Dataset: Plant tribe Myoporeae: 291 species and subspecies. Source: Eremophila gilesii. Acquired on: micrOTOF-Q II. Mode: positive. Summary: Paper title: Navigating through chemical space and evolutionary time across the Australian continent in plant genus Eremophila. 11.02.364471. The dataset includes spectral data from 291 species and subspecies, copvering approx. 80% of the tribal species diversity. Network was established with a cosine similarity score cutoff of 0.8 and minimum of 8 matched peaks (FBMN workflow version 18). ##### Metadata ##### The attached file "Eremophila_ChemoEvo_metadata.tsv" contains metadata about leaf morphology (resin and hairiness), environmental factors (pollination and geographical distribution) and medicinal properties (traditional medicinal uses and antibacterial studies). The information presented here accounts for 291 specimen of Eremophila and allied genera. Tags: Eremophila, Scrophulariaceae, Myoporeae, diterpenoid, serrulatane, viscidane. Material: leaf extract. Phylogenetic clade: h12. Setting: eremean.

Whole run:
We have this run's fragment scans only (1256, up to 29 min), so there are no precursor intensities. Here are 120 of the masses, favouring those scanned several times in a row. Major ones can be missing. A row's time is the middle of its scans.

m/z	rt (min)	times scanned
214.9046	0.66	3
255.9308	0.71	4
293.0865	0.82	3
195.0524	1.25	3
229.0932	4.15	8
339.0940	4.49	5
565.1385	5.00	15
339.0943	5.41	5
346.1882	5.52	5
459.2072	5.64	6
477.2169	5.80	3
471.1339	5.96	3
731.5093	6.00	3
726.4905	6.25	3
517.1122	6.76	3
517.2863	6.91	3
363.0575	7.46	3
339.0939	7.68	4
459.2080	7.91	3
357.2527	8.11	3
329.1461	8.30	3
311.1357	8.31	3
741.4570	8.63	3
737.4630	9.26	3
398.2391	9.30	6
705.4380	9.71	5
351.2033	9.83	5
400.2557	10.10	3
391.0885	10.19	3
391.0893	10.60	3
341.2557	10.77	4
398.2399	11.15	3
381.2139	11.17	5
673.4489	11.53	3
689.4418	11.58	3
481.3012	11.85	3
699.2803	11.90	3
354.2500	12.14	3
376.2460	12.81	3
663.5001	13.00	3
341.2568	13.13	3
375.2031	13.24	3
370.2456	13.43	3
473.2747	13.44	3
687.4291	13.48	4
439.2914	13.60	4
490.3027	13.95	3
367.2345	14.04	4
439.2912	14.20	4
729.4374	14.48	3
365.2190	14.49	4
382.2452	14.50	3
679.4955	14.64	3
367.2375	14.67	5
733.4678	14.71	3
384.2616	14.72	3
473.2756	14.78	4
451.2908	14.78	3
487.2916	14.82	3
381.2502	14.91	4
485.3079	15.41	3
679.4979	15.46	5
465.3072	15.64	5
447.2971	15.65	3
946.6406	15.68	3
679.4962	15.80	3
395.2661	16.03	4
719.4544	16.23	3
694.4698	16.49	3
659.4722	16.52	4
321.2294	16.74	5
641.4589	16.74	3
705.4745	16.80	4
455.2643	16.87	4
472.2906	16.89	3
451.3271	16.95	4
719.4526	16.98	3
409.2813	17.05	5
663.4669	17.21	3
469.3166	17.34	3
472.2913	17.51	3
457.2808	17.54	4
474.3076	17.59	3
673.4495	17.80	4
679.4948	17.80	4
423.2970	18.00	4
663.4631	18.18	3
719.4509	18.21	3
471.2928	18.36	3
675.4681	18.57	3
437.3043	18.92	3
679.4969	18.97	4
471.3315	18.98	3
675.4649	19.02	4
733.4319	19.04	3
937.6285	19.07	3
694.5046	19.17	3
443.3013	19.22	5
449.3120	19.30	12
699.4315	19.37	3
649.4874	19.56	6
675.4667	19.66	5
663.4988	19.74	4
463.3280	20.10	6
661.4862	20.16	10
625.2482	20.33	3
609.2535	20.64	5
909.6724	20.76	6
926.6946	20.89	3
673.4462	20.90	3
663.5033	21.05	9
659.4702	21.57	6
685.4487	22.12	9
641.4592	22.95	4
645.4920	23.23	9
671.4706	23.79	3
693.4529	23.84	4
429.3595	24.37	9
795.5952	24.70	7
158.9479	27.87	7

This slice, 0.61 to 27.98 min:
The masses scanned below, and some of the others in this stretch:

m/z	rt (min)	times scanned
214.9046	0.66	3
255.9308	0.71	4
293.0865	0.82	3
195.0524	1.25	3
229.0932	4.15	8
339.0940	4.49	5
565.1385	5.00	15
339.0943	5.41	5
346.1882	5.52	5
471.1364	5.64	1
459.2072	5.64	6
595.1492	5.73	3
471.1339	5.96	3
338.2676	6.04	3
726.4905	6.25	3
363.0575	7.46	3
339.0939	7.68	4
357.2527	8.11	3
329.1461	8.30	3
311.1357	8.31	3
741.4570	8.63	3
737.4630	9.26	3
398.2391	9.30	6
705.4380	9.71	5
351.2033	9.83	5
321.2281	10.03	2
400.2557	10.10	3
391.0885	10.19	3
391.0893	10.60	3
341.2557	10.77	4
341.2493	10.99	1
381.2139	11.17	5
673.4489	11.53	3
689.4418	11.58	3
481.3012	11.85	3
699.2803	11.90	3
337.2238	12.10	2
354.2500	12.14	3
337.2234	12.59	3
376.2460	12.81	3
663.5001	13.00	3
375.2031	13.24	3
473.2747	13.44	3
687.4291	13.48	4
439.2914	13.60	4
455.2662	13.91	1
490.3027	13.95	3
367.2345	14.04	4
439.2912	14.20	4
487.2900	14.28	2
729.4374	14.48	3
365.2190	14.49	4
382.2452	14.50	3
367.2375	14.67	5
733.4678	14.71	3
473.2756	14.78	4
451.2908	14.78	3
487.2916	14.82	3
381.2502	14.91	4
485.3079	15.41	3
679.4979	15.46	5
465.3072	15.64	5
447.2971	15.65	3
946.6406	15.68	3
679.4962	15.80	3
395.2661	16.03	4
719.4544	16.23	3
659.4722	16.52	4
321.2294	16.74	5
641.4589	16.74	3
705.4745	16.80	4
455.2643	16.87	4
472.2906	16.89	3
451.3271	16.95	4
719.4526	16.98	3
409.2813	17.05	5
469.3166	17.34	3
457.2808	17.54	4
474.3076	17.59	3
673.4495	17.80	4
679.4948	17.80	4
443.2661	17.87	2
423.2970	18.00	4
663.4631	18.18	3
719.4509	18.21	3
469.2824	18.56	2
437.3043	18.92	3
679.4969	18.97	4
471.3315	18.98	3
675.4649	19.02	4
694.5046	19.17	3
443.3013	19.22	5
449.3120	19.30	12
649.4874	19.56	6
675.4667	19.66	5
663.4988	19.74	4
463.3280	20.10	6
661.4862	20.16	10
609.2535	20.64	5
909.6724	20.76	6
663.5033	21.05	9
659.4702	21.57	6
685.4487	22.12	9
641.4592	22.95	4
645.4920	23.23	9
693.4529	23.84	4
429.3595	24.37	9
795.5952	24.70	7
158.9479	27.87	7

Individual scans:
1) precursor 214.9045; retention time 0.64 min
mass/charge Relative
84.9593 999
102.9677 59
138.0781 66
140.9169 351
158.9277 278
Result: Likely inorganic or metal-containing ion. Estimated probability 0.80.

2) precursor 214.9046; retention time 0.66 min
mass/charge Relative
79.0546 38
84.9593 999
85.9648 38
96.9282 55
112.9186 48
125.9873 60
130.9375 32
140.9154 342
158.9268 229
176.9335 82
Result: Likely inorganic or metal-containing ion. Estimated probability 0.80.

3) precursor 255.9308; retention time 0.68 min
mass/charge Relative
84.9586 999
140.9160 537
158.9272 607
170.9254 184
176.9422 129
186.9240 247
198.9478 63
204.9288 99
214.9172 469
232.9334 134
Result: Likely inorganic or metal-containing ion. Estimated probability 0.80.

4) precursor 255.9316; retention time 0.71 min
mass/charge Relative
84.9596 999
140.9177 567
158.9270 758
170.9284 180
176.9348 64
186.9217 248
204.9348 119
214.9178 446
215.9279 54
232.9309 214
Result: Likely inorganic or metal-containing ion. Estimated probability 0.80.

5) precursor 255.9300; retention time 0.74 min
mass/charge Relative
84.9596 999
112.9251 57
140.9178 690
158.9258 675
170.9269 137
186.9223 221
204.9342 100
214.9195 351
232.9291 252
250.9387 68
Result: Likely inorganic or metal-containing ion. Estimated probability 0.80.

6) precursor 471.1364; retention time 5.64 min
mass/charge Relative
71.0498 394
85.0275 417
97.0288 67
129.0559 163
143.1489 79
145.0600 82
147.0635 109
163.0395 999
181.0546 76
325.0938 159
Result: Likely metal adduct ion. Estimated probability 0.58.

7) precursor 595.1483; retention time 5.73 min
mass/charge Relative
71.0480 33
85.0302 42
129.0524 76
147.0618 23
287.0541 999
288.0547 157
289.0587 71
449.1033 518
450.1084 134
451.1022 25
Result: C30H27O13+; most likely C30H26O13 as [M+H]+. No structure assigned. Estimated probability 0.73. Likely class: Flavonoids.
Annotated peaks: 85.0302 C4H5O2+; 287.0541 C15H11O6+
Chance of each structure for C30H26O13 [M+H]+: 10% Tiliroside, O=C(C=Cc1ccc(O)cc1)OCC1OC(Oc2c(-c3ccc(O)cc3)oc3cc(O)cc(O)c3c2=O)C(O)C(O)C1O; 5% buddlenoid A, O=C(C=Cc1ccc(O)cc1)OCC1OC(Oc2cc(O)c3c(=O)c(O)c(-c4ccc(O)cc4)oc3c2)C(O)C(O)C1O; 4% O=C(C=Cc1ccc(O)cc1)OCC1OC(Oc2cc3c(O)cc(=O)cc-3oc2-c2ccc(O)c(O)c2)C(O)C(O)C1O; 3% 7-O-(4-Hydroxycinnamoyl) astragalin, O=C(C=Cc1ccc(O)cc1)Oc1cc(O)c2c(=O)c(OC3OC(CO)C(O)C(O)C3O)c(-c3ccc(O)cc3)oc2c1; 78% something else

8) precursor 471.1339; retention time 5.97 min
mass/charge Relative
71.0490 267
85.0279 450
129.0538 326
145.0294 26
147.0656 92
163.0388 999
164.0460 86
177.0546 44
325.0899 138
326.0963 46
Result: Likely metal adduct ion. Estimated probability 0.58.

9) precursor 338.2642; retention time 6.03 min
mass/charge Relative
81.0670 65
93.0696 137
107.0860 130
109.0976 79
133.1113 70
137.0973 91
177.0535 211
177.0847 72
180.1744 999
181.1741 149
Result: Best ion formula, uncertain: C20H36NO3+. A better scan would help confirm this. Estimated probability 0.85.
Annotated peaks: 93.0696 C7H9+; 107.0860 C8H11+; 137.0973 C9H13O+; 180.1744 C12H22N+

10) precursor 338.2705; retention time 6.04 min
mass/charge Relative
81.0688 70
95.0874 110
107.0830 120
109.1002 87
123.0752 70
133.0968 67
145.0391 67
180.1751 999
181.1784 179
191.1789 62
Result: Best ion formula, uncertain: C20H36NO3+. Estimated probability 0.84.
Annotated peaks: 81.0688 C6H9+; 109.1002 C8H13+; 180.1751 C12H22N+; 191.1789 C14H23+

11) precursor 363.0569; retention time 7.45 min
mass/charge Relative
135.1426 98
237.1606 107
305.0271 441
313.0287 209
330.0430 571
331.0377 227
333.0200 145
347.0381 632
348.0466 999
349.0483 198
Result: Likely metal adduct ion. Estimated probability 0.63.

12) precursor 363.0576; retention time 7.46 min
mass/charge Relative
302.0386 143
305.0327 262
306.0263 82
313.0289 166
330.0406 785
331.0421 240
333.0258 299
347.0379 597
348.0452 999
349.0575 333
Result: Likely metal adduct ion. Estimated probability 0.63.

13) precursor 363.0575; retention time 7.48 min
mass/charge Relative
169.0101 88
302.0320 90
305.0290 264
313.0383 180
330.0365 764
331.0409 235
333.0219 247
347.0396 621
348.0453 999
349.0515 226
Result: Likely metal adduct ion. Estimated probability 0.63.

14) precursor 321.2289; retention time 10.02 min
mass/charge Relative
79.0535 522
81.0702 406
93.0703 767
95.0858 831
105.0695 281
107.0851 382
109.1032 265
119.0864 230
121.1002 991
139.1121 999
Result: Best ion formula, uncertain: C16H33O6+. This spectrum alone may not be enough to confirm it. Estimated probability 0.62.
Annotated peaks: 79.0535 C6H7+; 81.0702 C6H9+; 93.0703 C7H9+; 95.0858 C7H11+; 105.0695 C8H9+; 107.0851 C8H11+; 119.0864 C9H11+; 139.1121 C9H15O+

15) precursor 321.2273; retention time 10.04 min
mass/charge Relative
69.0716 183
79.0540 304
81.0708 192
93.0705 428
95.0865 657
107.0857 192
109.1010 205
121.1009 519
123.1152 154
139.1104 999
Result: Best ion formula, uncertain: C16H33O6+. This spectrum alone may not be enough to confirm it. Estimated probability 0.60.
Annotated peaks: 69.0716 C5H9+; 79.0540 C6H7+; 81.0708 C6H9+; 93.0705 C7H9+; 95.0865 C7H11+; 107.0857 C8H11+; 109.1010 C8H13+; 139.1104 C9H15O+

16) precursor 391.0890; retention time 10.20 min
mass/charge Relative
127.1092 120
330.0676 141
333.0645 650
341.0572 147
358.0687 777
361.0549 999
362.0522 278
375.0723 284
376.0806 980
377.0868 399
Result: Likely metal adduct ion. Estimated probability 0.60.

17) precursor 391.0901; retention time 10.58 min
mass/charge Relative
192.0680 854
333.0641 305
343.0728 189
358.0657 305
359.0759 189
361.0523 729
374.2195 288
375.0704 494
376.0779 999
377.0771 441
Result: Likely metal adduct ion. Estimated probability 0.60.

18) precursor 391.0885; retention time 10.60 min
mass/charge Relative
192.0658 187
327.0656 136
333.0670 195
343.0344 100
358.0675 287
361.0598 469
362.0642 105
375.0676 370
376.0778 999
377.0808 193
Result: Likely metal adduct ion. Estimated probability 0.60.

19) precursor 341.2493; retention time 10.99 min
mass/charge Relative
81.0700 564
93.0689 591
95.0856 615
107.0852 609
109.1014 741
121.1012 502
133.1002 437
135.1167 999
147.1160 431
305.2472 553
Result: Best ion formula, uncertain: C23H33O2+. Estimated probability 0.87.
Annotated peaks: 81.0700 C6H9+; 93.0689 C7H9+; 95.0856 C7H11+; 107.0852 C8H11+; 109.1014 C8H13+; 133.1002 C10H13+; 135.1167 C10H15+; 147.1160 C11H15+

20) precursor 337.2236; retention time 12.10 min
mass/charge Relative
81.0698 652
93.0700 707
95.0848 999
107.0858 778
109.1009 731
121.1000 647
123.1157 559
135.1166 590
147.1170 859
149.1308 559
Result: Best ion formula, uncertain: C17H29N4O3+. This spectrum alone may not be enough to confirm it. Estimated probability 0.57.
Annotated peaks: 81.0698 C6H9+; 93.0700 C7H9+; 95.0848 C7H11+; 107.0858 C8H11+; 109.1009 C8H13+; 135.1166 C10H15+; 147.1170 C11H15+; 149.1308 C11H17+

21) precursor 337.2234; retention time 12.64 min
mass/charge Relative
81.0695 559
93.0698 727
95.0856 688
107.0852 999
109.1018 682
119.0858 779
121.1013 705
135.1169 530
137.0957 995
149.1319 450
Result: Best ion formula, uncertain: C17H29N4O3+. This spectrum alone may not be enough to confirm it. Estimated probability 0.50.
Annotated peaks: 81.0695 C6H9+; 93.0698 C7H9+; 95.0856 C7H11+; 107.0852 C8H11+; 109.1018 C8H13+; 119.0858 C9H11+; 135.1169 C10H15+; 137.0957 C9H13O+; 149.1319 C11H17+

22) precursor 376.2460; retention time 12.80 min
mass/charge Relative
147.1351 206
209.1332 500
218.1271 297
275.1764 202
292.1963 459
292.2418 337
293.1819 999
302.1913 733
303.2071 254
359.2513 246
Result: Best ion formula, uncertain: C22H34NO4+. A better scan would help confirm this.

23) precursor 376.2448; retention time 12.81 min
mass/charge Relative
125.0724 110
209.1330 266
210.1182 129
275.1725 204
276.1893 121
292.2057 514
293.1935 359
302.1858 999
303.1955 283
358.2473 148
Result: Best ion formula, uncertain: C22H34NO4+. A better scan would help confirm this. Estimated probability 0.80.
Annotated peaks: 292.2057 C21H26N+; 303.1955 C19H27O3+

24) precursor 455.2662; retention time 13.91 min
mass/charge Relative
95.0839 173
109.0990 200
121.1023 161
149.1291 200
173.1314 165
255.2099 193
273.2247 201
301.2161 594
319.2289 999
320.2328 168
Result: Best ion formula, uncertain: C24H39O8+. Estimated probability 0.60.
Annotated peaks: 95.0839 C7H11+; 173.1314 C13H17+; 255.2099 C19H27+; 301.2161 C20H29O2+; 319.2289 C20H31O3+

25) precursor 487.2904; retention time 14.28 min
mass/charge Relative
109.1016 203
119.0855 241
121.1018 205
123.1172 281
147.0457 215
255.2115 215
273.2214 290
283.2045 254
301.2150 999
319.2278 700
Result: Best ion formula, uncertain: C25H43O9+. Estimated probability 0.81.
Annotated peaks: 109.1016 C8H13+; 119.0855 C9H11+; 147.0457 C9H7O2+; 255.2115 C19H27+; 273.2214 C19H29O+; 319.2278 C20H31O3+

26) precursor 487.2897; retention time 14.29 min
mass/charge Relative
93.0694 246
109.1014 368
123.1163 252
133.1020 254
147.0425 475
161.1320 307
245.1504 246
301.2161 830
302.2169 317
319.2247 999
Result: Best ion formula, uncertain: C25H43O9+. Estimated probability 0.81.
Annotated peaks: 93.0694 C7H9+; 109.1014 C8H13+; 133.1020 C10H13+; 147.0425 C9H7O2+; 161.1320 C12H17+; 319.2247 C20H31O3+

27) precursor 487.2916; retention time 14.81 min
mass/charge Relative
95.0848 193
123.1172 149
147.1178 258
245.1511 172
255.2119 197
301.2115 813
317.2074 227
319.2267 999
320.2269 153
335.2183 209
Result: Best ion formula, uncertain: C25H43O9+. Estimated probability 0.61.
Annotated peaks: 95.0848 C7H11+; 147.1178 C11H15+; 245.1511 C16H21O2+; 255.2119 C19H27+; 319.2267 C20H31O3+; 335.2183 C20H31O4+

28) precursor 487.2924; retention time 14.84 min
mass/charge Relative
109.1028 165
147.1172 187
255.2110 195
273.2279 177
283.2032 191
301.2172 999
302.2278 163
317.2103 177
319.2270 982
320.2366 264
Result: Best ion formula, uncertain: C25H43O9+. Estimated probability 0.58.
Annotated peaks: 109.1028 C8H13+; 147.1172 C11H15+; 255.2110 C19H27+; 319.2270 C20H31O3+

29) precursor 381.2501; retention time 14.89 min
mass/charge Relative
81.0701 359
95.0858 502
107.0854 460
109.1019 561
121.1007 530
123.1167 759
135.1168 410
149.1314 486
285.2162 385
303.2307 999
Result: Best ion formula, uncertain: C18H37O8+. This spectrum alone may not be enough to confirm it. Estimated probability 0.56.
Annotated peaks: 81.0701 C6H9+; 95.0858 C7H11+; 107.0854 C8H11+; 109.1019 C8H13+; 135.1168 C10H15+; 149.1314 C11H17+
Chance of each structure for C18H36O8 [M+H]+: 10% CC(O)COC(C)COC(C)COC(C)COC(C)COC(C)C(=O)O (in silico); 90% something else

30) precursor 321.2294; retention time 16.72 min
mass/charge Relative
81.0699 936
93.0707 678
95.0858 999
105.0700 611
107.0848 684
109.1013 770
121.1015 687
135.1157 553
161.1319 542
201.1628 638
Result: C16H33O6+; most likely C16H32O6 as [M+H]+. No structure assigned. A better scan would help confirm this. Estimated probability 0.78.
Annotated peaks: 81.0699 C6H9+; 93.0707 C7H9+; 95.0858 C7H11+; 105.0700 C8H9+; 107.0848 C8H11+; 109.1013 C8H13+; 135.1157 C10H15+; 161.1319 C12H17+; 201.1628 C15H21+

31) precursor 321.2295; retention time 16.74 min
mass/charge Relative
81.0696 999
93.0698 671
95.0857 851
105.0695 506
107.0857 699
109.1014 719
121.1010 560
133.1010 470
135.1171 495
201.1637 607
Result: C16H33O6+; most likely C16H32O6 as [M+H]+. No structure assigned. A better scan would help confirm this. Estimated probability 0.75.
Annotated peaks: 81.0696 C6H9+; 93.0698 C7H9+; 95.0857 C7H11+; 105.0695 C8H9+; 107.0857 C8H11+; 109.1014 C8H13+; 133.1010 C10H13+; 135.1171 C10H15+; 201.1637 C15H21+

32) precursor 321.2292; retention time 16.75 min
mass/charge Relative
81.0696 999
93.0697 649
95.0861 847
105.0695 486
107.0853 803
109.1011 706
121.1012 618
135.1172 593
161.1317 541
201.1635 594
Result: Best ion formula, uncertain: C16H33O6+. A better scan would help confirm this. Estimated probability 0.75.
Annotated peaks: 81.0696 C6H9+; 93.0697 C7H9+; 95.0861 C7H11+; 105.0695 C8H9+; 107.0853 C8H11+; 109.1011 C8H13+; 135.1172 C10H15+; 161.1317 C12H17+; 201.1635 C15H21+

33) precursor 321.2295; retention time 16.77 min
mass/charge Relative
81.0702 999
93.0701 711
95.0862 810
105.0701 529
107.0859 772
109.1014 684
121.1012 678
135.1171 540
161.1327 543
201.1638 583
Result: C16H33O6+; most likely C16H32O6 as [M+H]+. No structure assigned. A better scan would help confirm this. Estimated probability 0.71.
Annotated peaks: 81.0702 C6H9+; 93.0701 C7H9+; 95.0862 C7H11+; 105.0701 C8H9+; 107.0859 C8H11+; 109.1014 C8H13+; 135.1171 C10H15+; 161.1327 C12H17+; 201.1638 C15H21+

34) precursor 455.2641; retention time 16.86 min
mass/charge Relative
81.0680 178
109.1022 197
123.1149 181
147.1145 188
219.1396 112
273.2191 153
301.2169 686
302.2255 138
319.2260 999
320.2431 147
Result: Best ion formula, uncertain: C24H39O8+. Estimated probability 0.80.
Annotated peaks: 81.0680 C6H9+; 109.1022 C8H13+; 219.1396 C14H19O2+; 273.2191 C19H29O+; 301.2169 C20H29O2+; 319.2260 C20H31O3+

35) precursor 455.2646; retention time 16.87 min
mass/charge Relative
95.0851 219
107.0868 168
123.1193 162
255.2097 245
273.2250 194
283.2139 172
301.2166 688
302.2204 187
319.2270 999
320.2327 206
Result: Best ion formula, uncertain: C24H39O8+. Estimated probability 0.77.
Annotated peaks: 95.0851 C7H11+; 107.0868 C8H11+; 255.2097 C19H27+; 301.2166 C20H29O2+; 319.2270 C20H31O3+

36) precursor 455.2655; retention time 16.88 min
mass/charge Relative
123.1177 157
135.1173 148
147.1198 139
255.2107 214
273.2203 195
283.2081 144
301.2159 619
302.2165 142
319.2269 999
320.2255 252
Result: Best ion formula, uncertain: C24H39O8+. Estimated probability 0.77.
Annotated peaks: 135.1173 C10H15+; 255.2107 C19H27+; 273.2203 C19H29O+; 301.2159 C20H29O2+; 319.2269 C20H31O3+

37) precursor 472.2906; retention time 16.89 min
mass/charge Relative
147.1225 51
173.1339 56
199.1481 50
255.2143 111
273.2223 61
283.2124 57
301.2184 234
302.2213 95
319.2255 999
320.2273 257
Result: Best ion formula, uncertain: C24H42NO8+. Another ion of the same compound would help confirm this. Estimated probability 0.71.
Annotated peaks: 173.1339 C13H17+; 199.1481 C15H19+; 273.2223 C19H29O+; 319.2255 C20H31O3+

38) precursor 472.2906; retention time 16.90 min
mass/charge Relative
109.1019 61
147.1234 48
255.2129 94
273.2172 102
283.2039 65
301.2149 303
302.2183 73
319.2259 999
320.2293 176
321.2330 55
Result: Best ion formula, uncertain: C24H42NO8+. Another ion of the same compound would help confirm this. Estimated probability 0.73.
Annotated peaks: 109.1019 C8H13+; 255.2129 C19H27+; 319.2259 C20H31O3+

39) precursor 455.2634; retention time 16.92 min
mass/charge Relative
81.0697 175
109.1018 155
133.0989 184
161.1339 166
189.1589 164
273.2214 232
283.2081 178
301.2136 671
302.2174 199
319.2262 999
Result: Best ion formula, uncertain: C24H39O8+. Estimated probability 0.77.
Annotated peaks: 81.0697 C6H9+; 109.1018 C8H13+; 161.1339 C12H17+; 273.2214 C19H29O+; 301.2136 C20H29O2+; 319.2262 C20H31O3+

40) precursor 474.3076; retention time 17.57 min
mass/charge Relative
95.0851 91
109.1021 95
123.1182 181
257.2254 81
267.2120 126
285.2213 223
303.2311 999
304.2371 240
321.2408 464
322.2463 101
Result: Best ion formula, uncertain: C24H44NO8+. Another ion of the same compound would help confirm this. Much of the strong signal is not assigned to this ion.

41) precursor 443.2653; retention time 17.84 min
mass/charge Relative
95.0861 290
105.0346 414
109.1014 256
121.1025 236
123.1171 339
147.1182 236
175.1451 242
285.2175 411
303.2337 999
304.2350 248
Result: Best ion formula, uncertain: C23H39O8+. Estimated probability 0.51.
Annotated peaks: 95.0861 C7H11+; 105.0346 C7H5O+; 109.1014 C8H13+; 147.1182 C11H15+; 303.2337 C20H31O2+

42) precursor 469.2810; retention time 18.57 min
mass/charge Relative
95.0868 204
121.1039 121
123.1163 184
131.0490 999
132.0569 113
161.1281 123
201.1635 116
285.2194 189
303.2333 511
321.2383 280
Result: Best ion formula, uncertain: C25H41O8+. Estimated probability 0.58.
Annotated peaks: 95.0868 C7H11+; 131.0490 C9H7O+; 201.1635 C15H21+; 285.2194 C20H29O+; 303.2333 C20H31O2+; 321.2383 C20H33O3+

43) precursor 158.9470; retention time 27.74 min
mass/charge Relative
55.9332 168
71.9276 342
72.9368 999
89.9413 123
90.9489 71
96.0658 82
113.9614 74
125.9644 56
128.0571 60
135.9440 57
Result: Likely inorganic or metal-containing ion. Estimated probability 0.80.

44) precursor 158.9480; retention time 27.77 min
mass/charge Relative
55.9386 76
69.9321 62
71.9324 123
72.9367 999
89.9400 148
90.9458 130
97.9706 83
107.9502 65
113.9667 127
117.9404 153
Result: Likely inorganic or metal-containing ion. Estimated probability 0.80.

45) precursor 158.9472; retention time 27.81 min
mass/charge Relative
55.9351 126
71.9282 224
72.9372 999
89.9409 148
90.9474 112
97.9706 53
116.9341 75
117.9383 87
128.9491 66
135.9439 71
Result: Likely inorganic or metal-containing ion. Estimated probability 0.80.

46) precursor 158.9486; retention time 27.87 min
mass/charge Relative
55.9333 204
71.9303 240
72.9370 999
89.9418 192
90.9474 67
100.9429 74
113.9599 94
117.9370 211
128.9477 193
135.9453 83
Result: Likely inorganic or metal-containing ion. Estimated probability 0.80.

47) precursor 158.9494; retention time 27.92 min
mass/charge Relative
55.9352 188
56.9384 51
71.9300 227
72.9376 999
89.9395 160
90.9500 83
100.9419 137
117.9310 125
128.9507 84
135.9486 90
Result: Likely inorganic or metal-containing ion. Estimated probability 0.80.

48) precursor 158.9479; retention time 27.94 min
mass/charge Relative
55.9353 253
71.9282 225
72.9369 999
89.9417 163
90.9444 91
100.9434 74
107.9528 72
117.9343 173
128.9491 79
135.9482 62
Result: Likely inorganic or metal-containing ion. Estimated probability 0.80.

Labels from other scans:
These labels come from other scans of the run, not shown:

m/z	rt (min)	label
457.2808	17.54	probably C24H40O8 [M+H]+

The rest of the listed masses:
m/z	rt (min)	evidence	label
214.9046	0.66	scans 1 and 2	probably an inorganic or metal-containing ion
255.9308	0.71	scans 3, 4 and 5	probably an inorganic or metal-containing ion
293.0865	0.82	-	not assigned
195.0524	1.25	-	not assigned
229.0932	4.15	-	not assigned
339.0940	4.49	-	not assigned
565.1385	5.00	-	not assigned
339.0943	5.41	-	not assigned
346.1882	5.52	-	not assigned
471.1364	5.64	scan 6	probably a metal adduct ion
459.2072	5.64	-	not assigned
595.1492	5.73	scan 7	probably C30H26O13 [M+H]+
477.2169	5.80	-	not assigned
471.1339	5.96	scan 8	probably a metal adduct ion
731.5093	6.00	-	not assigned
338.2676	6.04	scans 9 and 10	tentatively C20H36NO3+
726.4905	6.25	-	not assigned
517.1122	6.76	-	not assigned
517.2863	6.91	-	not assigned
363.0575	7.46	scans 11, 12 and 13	probably a metal adduct ion
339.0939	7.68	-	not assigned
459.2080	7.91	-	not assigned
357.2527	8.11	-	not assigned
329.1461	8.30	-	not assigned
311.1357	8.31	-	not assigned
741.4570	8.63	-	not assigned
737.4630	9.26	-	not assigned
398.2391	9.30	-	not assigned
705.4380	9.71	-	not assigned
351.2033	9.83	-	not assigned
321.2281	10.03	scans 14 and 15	tentatively C16H33O6+
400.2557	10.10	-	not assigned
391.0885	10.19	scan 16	probably a metal adduct ion
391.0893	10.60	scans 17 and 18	probably a metal adduct ion
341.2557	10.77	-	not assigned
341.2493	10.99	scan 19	tentatively C23H33O2+
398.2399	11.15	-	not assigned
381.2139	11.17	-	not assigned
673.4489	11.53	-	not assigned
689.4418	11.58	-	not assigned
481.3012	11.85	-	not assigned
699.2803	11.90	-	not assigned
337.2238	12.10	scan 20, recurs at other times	tentatively C17H29N4O3+ (perhaps background, or a peak's tail)
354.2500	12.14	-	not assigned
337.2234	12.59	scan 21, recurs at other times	tentatively C17H29N4O3+ (perhaps background, or a peak's tail)
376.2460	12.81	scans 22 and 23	tentatively C22H34NO4+
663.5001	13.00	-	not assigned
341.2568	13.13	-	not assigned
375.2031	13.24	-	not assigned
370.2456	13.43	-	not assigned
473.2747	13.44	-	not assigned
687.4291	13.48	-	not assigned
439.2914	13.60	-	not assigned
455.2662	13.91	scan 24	tentatively C24H39O8+
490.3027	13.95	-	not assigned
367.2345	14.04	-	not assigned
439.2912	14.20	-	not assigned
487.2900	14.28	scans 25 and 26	tentatively C25H43O9+
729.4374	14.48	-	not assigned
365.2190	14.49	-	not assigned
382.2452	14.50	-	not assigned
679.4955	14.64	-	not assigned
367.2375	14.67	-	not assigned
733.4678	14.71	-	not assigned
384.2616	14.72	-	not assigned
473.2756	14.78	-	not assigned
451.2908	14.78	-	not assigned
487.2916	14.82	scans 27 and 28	tentatively C25H43O9+
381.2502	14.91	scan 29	tentatively C18H37O8+
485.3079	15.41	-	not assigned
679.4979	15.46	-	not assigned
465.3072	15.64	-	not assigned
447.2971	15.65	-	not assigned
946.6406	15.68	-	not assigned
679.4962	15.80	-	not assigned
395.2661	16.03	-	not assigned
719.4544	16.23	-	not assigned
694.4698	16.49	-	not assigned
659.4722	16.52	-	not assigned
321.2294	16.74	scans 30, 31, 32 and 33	probably C16H32O6 [M+H]+
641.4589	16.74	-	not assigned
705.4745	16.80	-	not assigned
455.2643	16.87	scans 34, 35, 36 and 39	tentatively C24H39O8+
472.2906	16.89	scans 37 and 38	tentatively C24H42NO8+
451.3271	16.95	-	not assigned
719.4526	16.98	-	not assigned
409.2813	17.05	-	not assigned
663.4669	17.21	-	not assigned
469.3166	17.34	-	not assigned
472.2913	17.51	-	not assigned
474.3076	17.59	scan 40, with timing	probably [M+NH4]+ of the molecule that gives 457.2808 (C24H40O8)
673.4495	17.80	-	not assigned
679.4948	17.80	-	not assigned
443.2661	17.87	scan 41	tentatively C23H39O8+
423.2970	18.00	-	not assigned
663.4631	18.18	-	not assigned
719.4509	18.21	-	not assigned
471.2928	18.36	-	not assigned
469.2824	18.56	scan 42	tentatively C25H41O8+
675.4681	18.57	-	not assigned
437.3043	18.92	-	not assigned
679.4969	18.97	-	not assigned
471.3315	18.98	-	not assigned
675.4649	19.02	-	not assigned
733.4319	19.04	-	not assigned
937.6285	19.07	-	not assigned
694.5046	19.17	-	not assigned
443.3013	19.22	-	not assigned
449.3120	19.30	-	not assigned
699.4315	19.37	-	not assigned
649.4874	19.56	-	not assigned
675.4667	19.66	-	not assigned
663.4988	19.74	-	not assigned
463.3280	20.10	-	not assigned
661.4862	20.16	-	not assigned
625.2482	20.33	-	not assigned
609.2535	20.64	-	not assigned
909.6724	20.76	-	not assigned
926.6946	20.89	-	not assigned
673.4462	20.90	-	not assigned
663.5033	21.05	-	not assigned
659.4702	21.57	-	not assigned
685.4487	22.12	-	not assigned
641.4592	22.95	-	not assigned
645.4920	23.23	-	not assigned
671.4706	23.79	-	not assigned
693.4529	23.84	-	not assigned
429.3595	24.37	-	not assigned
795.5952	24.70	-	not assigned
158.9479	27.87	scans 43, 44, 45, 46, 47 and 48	probably an inorganic or metal-containing ion

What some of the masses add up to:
- At 17.54 min, 2 masses probably come from one molecule, C24H40O8: 457.2808 [M+H]+ and 474.3076 [M+NH4]+.